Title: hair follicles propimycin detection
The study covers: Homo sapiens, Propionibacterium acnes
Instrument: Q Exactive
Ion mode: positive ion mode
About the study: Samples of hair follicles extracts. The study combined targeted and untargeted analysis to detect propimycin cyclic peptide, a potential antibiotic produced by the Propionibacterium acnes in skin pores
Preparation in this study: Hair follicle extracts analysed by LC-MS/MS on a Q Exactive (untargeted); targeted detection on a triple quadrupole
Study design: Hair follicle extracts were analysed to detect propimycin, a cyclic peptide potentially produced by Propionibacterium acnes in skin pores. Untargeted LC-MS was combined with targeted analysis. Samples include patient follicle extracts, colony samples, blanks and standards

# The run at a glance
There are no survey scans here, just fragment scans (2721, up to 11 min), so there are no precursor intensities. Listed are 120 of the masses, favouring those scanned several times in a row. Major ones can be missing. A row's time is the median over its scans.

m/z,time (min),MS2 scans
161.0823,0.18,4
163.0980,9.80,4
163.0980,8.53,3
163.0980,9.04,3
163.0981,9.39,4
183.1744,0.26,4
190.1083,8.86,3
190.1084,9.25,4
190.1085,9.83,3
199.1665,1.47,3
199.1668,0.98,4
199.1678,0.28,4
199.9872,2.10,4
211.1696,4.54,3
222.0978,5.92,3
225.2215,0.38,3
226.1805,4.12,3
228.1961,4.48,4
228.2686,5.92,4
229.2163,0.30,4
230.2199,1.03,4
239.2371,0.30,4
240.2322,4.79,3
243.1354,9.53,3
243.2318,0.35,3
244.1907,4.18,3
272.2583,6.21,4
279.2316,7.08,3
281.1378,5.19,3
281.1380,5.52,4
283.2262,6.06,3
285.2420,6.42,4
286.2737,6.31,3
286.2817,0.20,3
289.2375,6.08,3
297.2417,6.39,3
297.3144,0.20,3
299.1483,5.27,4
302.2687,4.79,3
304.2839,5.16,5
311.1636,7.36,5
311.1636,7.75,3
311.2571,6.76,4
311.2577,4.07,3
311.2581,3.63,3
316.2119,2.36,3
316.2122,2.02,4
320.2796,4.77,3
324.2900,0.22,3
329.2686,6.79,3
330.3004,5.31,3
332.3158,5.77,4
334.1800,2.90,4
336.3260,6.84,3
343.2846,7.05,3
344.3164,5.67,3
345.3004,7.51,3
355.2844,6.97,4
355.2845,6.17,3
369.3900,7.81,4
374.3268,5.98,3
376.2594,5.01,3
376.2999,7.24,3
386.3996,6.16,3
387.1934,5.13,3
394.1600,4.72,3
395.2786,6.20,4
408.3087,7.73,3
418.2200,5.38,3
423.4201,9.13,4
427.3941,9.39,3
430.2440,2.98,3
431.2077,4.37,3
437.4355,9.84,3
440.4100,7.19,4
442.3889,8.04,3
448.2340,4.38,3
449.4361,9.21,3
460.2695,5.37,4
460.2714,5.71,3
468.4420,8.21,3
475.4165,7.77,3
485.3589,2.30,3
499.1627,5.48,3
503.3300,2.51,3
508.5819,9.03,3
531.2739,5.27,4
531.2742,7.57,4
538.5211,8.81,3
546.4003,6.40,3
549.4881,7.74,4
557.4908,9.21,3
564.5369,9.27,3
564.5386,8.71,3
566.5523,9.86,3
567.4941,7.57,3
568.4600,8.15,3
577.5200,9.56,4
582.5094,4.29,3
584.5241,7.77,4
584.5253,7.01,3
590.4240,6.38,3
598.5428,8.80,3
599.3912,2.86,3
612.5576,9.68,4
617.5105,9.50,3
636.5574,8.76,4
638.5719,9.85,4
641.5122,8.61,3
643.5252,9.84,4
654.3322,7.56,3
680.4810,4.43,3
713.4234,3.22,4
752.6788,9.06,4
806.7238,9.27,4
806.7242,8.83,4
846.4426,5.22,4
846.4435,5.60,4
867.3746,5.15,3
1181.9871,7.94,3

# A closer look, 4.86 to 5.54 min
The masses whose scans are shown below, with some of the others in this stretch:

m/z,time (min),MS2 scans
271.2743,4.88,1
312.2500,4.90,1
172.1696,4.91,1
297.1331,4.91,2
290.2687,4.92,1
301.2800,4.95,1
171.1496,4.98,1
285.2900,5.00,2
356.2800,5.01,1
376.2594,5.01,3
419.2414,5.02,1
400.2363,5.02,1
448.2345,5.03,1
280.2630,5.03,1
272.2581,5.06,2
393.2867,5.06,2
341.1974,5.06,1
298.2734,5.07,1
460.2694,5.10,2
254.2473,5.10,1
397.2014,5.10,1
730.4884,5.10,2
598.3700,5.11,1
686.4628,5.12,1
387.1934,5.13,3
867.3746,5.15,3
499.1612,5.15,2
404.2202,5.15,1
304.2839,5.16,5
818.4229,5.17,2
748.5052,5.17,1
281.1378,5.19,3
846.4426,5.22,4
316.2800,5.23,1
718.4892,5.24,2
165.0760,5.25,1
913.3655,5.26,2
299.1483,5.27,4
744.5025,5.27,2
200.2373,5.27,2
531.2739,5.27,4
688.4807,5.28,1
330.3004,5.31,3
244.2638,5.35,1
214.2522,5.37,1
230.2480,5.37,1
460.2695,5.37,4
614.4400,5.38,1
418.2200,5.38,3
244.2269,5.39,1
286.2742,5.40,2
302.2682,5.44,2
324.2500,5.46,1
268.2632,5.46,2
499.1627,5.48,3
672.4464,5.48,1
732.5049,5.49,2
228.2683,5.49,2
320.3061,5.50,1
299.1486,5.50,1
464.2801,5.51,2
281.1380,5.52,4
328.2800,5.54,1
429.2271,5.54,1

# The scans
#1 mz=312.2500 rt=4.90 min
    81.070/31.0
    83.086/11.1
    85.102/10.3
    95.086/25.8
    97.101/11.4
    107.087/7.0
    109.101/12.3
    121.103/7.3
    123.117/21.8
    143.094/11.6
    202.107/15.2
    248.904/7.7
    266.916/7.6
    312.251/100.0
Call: Likely formula C16H35NO3 ([M+Na]+, ion C16H35NNaO3+). This ion alone may not settle the call. Estimated probability 0.72.
Peak assignments:
- 81.070 = C6H9+
- 83.086 = C6H11+
- 85.102 = C6H13+
- 95.086 = C7H11+
- 97.101 = C7H13+
- 107.087 = C8H11+
- 109.101 = C8H13+
- 312.251 = C16H35NNaO3+ (precursor)

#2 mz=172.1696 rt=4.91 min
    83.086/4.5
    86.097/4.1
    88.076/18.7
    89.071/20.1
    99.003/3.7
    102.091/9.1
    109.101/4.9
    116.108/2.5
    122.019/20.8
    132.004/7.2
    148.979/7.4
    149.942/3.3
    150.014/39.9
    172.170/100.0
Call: Composition C10H22NO+; not identified further.

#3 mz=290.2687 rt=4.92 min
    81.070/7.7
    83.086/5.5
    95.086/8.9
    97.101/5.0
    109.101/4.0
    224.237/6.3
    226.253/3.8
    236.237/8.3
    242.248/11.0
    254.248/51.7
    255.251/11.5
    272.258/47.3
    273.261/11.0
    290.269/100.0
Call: Elutes with scan 1, and the two masses fit one molecule, C16H35NO3, as [M+Na]+ there and [M+H]+ here. The ion is then C16H36NO3+.
Peak assignments:
- 81.070 = C6H9+
- 83.086 = C6H11+
- 95.086 = C7H11+
- 97.101 = C7H13+
- 109.101 = C8H13+
- 224.237 = C15H30N+
- 226.253 = C15H32N+
- 236.237 = C16H30N+
- 242.248 = C15H32NO+
- 254.248 = C16H32NO+
- 272.258 = C16H34NO2+
- 290.269 = C16H36NO3+ (precursor)

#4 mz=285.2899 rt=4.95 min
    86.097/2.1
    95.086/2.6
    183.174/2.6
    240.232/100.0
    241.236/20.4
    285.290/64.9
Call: Likely N-[3-(Dimethylamino)propyl]dodecanamide, CCCCCCCCCCCC(=O)NCCCN(C)C or a close isomer (C17H36N2O, [M+H]+). Estimated probability 0.90. Likely class: Fatty Acyls.
Peak assignments:
- 240.232 = C15H30NO+
- 285.290 = C17H37N2O+ (precursor)

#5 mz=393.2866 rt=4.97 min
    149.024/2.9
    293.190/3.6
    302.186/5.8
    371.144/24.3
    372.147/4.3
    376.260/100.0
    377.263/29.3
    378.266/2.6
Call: Tentatively CC(C)(C)C(=O)Nc1cc(NC(=O)C(C)(C)C)cc(NC(=O)C(C)(C)C)c1 (C21H33N3O3, [M+NH4]+). Estimated probability 0.64. Likely class: Benzene and substituted derivatives.
Ranked candidates for C21H33N3O3 [M+NH4]+:
- CC(C)(C)C(=O)Nc1cc(NC(=O)C(C)(C)C)cc(NC(=O)C(C)(C)C)c1 (64%)
- N-[3,5-bis(2-methylbutanoylamino)phenyl]-2-methylbutanamide, CCC(C)C(=O)Nc1cc(NC(=O)C(C)CC)cc(NC(=O)C(C)CC)c1 (5%)
- other (31%)
Peak assignments:
- 376.260 = C21H34N3O3+

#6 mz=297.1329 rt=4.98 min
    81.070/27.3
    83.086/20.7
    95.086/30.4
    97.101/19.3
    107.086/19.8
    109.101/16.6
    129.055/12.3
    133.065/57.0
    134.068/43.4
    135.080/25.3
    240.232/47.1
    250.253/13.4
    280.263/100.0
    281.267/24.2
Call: Composition C15H21O6+; not identified further.

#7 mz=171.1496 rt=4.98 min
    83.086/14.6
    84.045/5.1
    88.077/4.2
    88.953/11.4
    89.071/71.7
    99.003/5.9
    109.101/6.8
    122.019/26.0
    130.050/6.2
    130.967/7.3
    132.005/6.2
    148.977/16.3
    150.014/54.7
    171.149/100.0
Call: Ion formula probably C9H19N2O+. The call may need more than this one scan.

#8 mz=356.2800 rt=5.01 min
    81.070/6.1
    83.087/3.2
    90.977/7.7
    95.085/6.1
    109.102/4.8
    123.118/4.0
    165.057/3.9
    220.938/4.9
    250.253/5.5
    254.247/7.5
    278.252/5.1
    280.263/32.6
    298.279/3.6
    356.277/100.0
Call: Formula candidates: C20H38NO4+, score 0.62. Assuming C20H38NO4+: peaks explained: 280.263 C18H34NO+, 254.247 C16H32NO+, 250.253 C17H32N+, 95.085 C7H11+, 83.087 C6H11+, 81.070 C6H9+.

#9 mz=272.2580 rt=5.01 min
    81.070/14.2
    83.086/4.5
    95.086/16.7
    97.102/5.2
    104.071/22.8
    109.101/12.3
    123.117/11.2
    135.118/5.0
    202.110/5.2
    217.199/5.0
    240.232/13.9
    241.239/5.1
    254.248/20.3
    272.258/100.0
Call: Ion formula probably C16H34NO2+. Estimated probability 0.80.
Peak assignments:
- 81.070 = C6H9+
- 83.086 = C6H11+
- 95.086 = C7H11+
- 97.102 = C7H13+
- 104.071 = C4H10NO2+
- 109.101 = C8H13+
- 240.232 = C15H30NO+
- 254.248 = C16H32NO+
- 272.258 = C16H34NO2+ (precursor)

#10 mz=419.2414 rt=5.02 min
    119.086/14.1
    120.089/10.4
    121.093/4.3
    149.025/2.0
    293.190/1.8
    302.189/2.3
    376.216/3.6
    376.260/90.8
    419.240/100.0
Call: Ion formula probably C22H36NaO6+. This ion alone may not settle the call.

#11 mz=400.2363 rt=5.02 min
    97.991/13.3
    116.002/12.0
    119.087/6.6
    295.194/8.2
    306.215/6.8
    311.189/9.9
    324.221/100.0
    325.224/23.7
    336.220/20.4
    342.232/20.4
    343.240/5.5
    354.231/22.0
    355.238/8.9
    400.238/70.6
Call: Mass differences fit CH2O2 to 354.231, CH2O2 + H2O to 336.220.

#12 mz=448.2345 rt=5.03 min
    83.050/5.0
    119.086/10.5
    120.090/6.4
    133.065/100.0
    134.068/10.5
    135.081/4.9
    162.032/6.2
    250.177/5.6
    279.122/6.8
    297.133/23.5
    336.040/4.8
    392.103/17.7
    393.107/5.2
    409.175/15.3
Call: Likely formula C24H30O7 ([M+NH4]+, ion C24H34NO7+). Estimated probability 0.87.
Peak assignments:
- 83.050 = C5H7O+
- 119.086 = C9H11+
- 133.065 = C9H9O+
- 135.081 = C9H11O+
- 279.122 = C15H19O5+
- 297.133 = C15H21O6+

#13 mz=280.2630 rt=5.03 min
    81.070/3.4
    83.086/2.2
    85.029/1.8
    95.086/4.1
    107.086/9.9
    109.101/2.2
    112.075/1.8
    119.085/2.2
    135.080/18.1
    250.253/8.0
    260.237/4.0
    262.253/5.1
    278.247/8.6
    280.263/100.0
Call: Composition C18H34NO+; not identified further. Estimated probability 0.98.
Peak assignments:
- 81.070 = C6H9+
- 83.086 = C6H11+
- 95.086 = C7H11+
- 107.086 = C8H11+
- 109.101 = C8H13+
- 112.075 = C6H10NO+
- 119.085 = C9H11+
- 135.080 = C9H11O+
- 250.253 = C17H32N+
- 262.253 = C18H32N+
- 280.263 = C18H34NO+ (precursor)

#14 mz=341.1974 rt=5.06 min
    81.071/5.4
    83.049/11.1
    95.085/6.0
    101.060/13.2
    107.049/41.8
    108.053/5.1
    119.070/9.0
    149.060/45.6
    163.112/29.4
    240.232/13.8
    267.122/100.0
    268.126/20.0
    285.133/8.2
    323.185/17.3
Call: Likely formula C18H28O6 ([M+H]+, ion C18H29O6+). Estimated probability 0.97. Likely class: Benzene and substituted derivatives.
Ranked candidates for C18H28O6 [M+H]+:
- CC(C)(C)c1cc(CCC(=O)OCC(CO)(CO)CO)ccc1O (in silico) (21%)
- other (79%)
Peak assignments:
- 81.071 = C6H9+
- 83.049 = C5H7O+
- 95.085 = C7H11+
- 101.060 = C5H9O2+
- 107.049 = C7H7O+
- 119.070 = C5H11O3+
- 149.060 = C9H9O2+
- 163.112 = C11H15O+
- 267.122 = C14H19O5+
- 285.133 = C14H21O6+
- 323.185 = C18H27O5+

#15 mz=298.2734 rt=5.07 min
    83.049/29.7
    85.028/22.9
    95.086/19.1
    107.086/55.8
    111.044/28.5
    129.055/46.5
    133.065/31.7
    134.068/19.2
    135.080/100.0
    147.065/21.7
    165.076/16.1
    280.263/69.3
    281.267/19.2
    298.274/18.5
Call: Composition C18H36NO2+; not identified further. This scan alone may not settle the call. Estimated probability 0.95.
Peak assignments:
- 83.049 = C5H7O+
- 85.028 = C4H5O2+
- 95.086 = C7H11+
- 107.086 = C8H11+
- 111.044 = C6H7O2+
- 135.080 = C9H11O+
- 280.263 = C18H34NO+
- 298.274 = C18H36NO2+ (precursor)

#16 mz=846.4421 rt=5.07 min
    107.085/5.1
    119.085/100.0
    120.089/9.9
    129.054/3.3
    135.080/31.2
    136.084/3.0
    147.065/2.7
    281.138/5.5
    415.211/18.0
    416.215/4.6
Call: Ion formula probably C48H64NO12+. This ion alone may not settle the call. Estimated probability 0.67.
Peak assignments:
- 107.085 = C8H11+
- 119.085 = C9H11+
- 135.080 = C9H11O+
- 281.138 = C15H21O5+
- 415.211 = C24H31O6+

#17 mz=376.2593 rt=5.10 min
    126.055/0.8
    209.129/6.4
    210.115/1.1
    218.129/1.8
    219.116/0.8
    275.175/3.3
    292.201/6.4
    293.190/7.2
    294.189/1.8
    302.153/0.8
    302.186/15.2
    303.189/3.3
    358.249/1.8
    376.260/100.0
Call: Appears at about the same time as scan 5, and together they fit one molecule, C21H33N3O3, as [M+NH4]+ there and [M+H]+ here. So this ion is probably C21H34N3O3+.
Peak assignments:
- 126.055 = C6H8NO2+
- 209.129 = C11H17N2O2+
- 218.129 = C12H16N3O+
- 275.175 = C16H23N2O2+
- 292.201 = C16H26N3O2+
- 302.186 = C17H24N3O2+
- 358.249 = C21H32N3O2+
- 376.260 = C21H34N3O3+ (precursor)

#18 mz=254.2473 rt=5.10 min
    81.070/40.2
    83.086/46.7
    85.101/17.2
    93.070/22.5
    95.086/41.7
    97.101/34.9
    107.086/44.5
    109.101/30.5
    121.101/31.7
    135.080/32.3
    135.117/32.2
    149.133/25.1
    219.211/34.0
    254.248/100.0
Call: Composition C16H32NO+; not identified further. Estimated probability 0.98.
Peak assignments:
- 81.070 = C6H9+
- 83.086 = C6H11+
- 85.101 = C6H13+
- 93.070 = C7H9+
- 95.086 = C7H11+
- 97.101 = C7H13+
- 107.086 = C8H11+
- 109.101 = C8H13+
- 219.211 = C16H27+
- 254.248 = C16H32NO+ (precursor)

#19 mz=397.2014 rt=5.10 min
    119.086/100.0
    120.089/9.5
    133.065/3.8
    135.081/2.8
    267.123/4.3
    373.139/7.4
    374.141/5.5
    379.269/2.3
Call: Composition C24H29O5+; not identified further. Estimated probability 0.96.
Ranked candidates for C24H30O6 [M+H-H2O]+:
- Dimethyldibenzylidene sorbitol, Cc1ccc(C2OC3COC(c4ccc(C)c(C)c4)OC3C(C(O)CO)O2)cc1C (21%)
- Cc1ccc(C)c(C2OC3COC(c4cc(C)ccc4C)OC3C(C(O)CO)O2)c1 (7%)
- other (72%)
Peak assignments:
- 119.086 = C9H11+
- 267.123 = C14H19O5+

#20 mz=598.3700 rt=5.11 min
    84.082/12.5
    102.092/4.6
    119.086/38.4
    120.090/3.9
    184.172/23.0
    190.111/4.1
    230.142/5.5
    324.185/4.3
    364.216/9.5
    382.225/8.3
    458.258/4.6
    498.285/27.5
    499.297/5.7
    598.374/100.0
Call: By mass alone: 119.086 C9H11+.

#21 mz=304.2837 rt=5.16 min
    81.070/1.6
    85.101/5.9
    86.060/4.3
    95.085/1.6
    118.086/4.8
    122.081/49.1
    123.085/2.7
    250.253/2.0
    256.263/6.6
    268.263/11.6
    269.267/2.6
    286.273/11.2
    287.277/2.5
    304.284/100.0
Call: Composition C17H38NO3+; not identified further. Estimated probability 0.96.
Peak assignments:
- 85.101 = C6H13+
- 86.060 = C4H8NO+
- 118.086 = C5H12NO2+
- 122.081 = C4H12NO3+
- 250.253 = C17H32N+
- 256.263 = C16H34NO+
- 268.263 = C17H34NO+
- 286.273 = C17H36NO2+
- 304.284 = C17H38NO3+ (precursor)

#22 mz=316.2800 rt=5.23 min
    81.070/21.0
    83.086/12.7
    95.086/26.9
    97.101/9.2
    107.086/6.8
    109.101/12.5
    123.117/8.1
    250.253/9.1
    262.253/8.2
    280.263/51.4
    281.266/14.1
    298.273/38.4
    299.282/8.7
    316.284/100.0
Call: By mass alone: 109.101 C8H13+, 107.086 C8H11+, 97.101 C7H13+, 95.086 C7H11+, 83.086 C6H11+, 81.070 C6H9+.

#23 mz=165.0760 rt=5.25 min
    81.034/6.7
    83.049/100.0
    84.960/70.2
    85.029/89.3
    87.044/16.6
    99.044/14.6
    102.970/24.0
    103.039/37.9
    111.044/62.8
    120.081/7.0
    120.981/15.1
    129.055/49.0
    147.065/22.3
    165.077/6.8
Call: Likely formula C6H12O5 ([M+H]+, ion C6H13O5+). Estimated probability 0.83.
Ranked candidates for C6H12O5 [M+H]+:
- Rhamnose, CC(O)C(O)C(O)C(O)C=O (11%)
- 2-deoxyglucose, O=CCC(O)C(O)C(O)CO (8%)
- 2,4,5,6-tetrahydroxyhexanal, O=CC(O)CC(O)C(O)CO (5%)
- Arabino-2-deoxyhexose, OCC1OC(O)CC(O)C1O (3%)
- other (73%)
Peak assignments:
- 81.034 = C5H5O+
- 83.049 = C5H7O+
- 85.029 = C4H5O2+
- 87.044 = C4H7O2+
- 99.044 = C5H7O2+
- 103.039 = C4H7O3+
- 111.044 = C6H7O2+
- 129.055 = C6H9O3+
- 147.065 = C6H11O4+
- 165.077 = C6H13O5+ (precursor)

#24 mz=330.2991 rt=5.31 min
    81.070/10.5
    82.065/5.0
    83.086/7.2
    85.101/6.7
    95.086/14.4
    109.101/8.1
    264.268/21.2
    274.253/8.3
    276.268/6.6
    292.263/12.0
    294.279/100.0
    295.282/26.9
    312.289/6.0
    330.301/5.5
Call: Likely formula C19H39NO3 ([M+H]+, ion C19H40NO3+). Estimated probability 0.92.
Ranked candidates for C19H39NO3 [M+H]+:
- Penaresidin A, CCC(C)C(O)CCCCCCCCCCC1NC(CO)C1O (5%)
- CCC(C)CC(O)CCCCCCCCCC1NC(CO)C1O (3%)
- other (92%)
Peak assignments:
- 81.070 = C6H9+
- 82.065 = C5H8N+
- 83.086 = C6H11+
- 85.101 = C6H13+
- 95.086 = C7H11+
- 109.101 = C8H13+
- 264.268 = C18H34N+
- 276.268 = C19H34N+
- 294.279 = C19H36NO+
- 312.289 = C19H38NO2+
- 330.301 = C19H40NO3+ (precursor)

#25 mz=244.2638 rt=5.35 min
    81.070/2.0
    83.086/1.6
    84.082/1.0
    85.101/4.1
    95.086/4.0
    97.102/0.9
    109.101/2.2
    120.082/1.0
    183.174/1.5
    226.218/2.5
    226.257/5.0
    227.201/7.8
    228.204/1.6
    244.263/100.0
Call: Ion formula probably C15H34NO+.

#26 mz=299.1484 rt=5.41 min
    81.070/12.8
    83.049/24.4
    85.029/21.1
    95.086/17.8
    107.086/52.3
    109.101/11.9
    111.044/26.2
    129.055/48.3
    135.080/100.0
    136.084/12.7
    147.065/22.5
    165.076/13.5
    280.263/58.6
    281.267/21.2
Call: Likely formula C15H22O6 ([M+H]+, ion C15H23O6+). This scan alone may not settle the call. Estimated probability 0.79.
Ranked candidates for C15H22O6 [M+H]+:
- Cc1ccc(C2OCC(O)C(C(O)C(O)CO)O2)cc1C (10%)
- Cc1ccc(C2OC(CO)C(O)C(C(O)CO)O2)cc1C (8%)
- Cc1ccc(C2OCC(O)C(C(O)C(O)CO)O2)c(C)c1 (4%)
- other (78%)
Peak assignments:
- 81.070 = C6H9+
- 83.049 = C5H7O+
- 85.029 = C4H5O2+
- 95.086 = C7H11+
- 107.086 = C8H11+
- 109.101 = C8H13+
- 111.044 = C6H7O2+
- 129.055 = C6H9O3+
- 135.080 = C9H11O+
- 147.065 = C6H11O4+
- 165.076 = C6H13O5+

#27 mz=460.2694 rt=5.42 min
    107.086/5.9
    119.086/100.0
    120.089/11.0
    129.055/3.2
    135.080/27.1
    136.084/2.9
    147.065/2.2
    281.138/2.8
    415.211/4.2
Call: By mass alone: 119.086 C9H11+, 107.086 C8H11+. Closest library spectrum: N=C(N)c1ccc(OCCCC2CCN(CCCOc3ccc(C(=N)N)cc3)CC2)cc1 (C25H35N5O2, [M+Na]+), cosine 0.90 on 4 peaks; too weak to name it.

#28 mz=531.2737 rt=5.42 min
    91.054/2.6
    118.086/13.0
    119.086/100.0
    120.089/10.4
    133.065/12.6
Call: By mass alone: 119.086 C9H11+, 118.086 C5H12NO2+.

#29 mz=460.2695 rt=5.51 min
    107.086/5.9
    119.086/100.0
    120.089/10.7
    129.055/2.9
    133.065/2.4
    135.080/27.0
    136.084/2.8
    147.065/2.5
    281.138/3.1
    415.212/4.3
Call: By mass alone: 119.086 C9H11+, 107.086 C8H11+. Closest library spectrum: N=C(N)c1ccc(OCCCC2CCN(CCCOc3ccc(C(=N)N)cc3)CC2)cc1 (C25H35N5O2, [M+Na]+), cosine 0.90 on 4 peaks; too weak to name it.

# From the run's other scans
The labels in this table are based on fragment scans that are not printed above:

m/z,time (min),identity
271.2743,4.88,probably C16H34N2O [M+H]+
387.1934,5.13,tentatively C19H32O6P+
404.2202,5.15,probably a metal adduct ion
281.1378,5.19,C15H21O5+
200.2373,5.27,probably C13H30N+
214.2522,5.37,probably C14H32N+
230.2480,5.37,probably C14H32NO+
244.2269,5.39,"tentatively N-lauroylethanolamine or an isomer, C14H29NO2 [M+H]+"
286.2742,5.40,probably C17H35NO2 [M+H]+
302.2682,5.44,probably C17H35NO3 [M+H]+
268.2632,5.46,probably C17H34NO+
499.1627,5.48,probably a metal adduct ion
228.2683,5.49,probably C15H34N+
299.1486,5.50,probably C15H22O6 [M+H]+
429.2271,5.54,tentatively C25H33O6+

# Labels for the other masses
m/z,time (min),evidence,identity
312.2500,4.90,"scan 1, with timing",probably [M+Na]+ of the molecule that gives 290.2687 (C16H35NO3)
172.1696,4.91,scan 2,probably C10H22NO+
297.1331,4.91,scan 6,probably C15H21O6+
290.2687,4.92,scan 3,probably C16H35NO3 [M+H]+
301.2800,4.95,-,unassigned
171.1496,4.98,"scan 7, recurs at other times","tentatively C9H19N2O+ (perhaps background, or a peak's tail)"
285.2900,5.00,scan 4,"likely N-[3-(Dimethylamino)propyl]dodecanamide or an isomer, C17H36N2O [M+H]+, usually a lab contaminant"
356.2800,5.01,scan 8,unassigned
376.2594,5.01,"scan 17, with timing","probably [M+H]+ of the molecule that gives 393.2867 (C21H33N3O3), usually a lab contaminant"
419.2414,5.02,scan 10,tentatively C22H36NaO6+
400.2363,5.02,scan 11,unassigned
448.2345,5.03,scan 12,probably C24H30O7 [M+NH4]+
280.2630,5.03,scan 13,C18H34NO+
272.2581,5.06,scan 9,tentatively C16H34NO2+
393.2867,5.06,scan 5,"tentatively CC(C)(C)C(=O)Nc1cc(NC(=O)C(C)(C)C)cc(NC(=O)C(C)(C)C)c1, C21H33N3O3 [M+NH4]+, usually a lab contaminant"
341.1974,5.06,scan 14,probably C18H28O6 [M+H]+
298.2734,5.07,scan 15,probably C18H36NO2+
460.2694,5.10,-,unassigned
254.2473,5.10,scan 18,C16H32NO+
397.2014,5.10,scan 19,C24H29O5+
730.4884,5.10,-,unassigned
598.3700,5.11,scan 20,unassigned
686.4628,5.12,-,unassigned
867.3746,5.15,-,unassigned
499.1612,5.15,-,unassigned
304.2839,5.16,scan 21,C17H38NO3+
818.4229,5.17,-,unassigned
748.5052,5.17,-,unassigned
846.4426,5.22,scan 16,tentatively C48H64NO12+
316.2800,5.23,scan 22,unassigned
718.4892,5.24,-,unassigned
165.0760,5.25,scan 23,probably C6H12O5 [M+H]+
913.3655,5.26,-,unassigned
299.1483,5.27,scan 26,probably C15H22O6 [M+H]+
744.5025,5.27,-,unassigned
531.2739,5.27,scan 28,unassigned
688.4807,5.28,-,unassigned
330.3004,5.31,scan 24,probably C19H39NO3 [M+H]+
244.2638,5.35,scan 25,tentatively C15H34NO+
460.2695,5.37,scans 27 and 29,unassigned
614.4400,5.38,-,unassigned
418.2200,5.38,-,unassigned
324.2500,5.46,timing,probably [M+Na]+ of the molecule that gives 302.2682 (C17H35NO3)
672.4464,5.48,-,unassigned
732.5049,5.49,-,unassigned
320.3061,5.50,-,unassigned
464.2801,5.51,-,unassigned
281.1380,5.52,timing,probably [M+H-H2O]+ of the molecule that gives 299.1486 (C15H22O6)
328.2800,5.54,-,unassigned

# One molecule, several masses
- At 4.92 min, 2 masses probably come from one molecule, C16H35NO3: 290.2687 [M+H]+ and 312.2500 [M+Na]+.
- At 5.06 min, 2 masses probably come from one molecule, tentatively CC(C)(C)C(=O)Nc1cc(NC(=O)C(C)(C)C)cc(NC(=O)C(C)(C)C)c1 (C21H33N3O3), usually a lab contaminant: 393.2867 [M+NH4]+ and 376.2594 [M+H]+.
- At 5.44 min, 2 masses probably come from one molecule, C17H35NO3: 302.2682 [M+H]+ and 324.2500 [M+Na]+.
- At 5.50 min, 2 masses probably come from one molecule, C15H22O6: 299.1486 [M+H]+ and 281.1380 [M+H-H2O]+.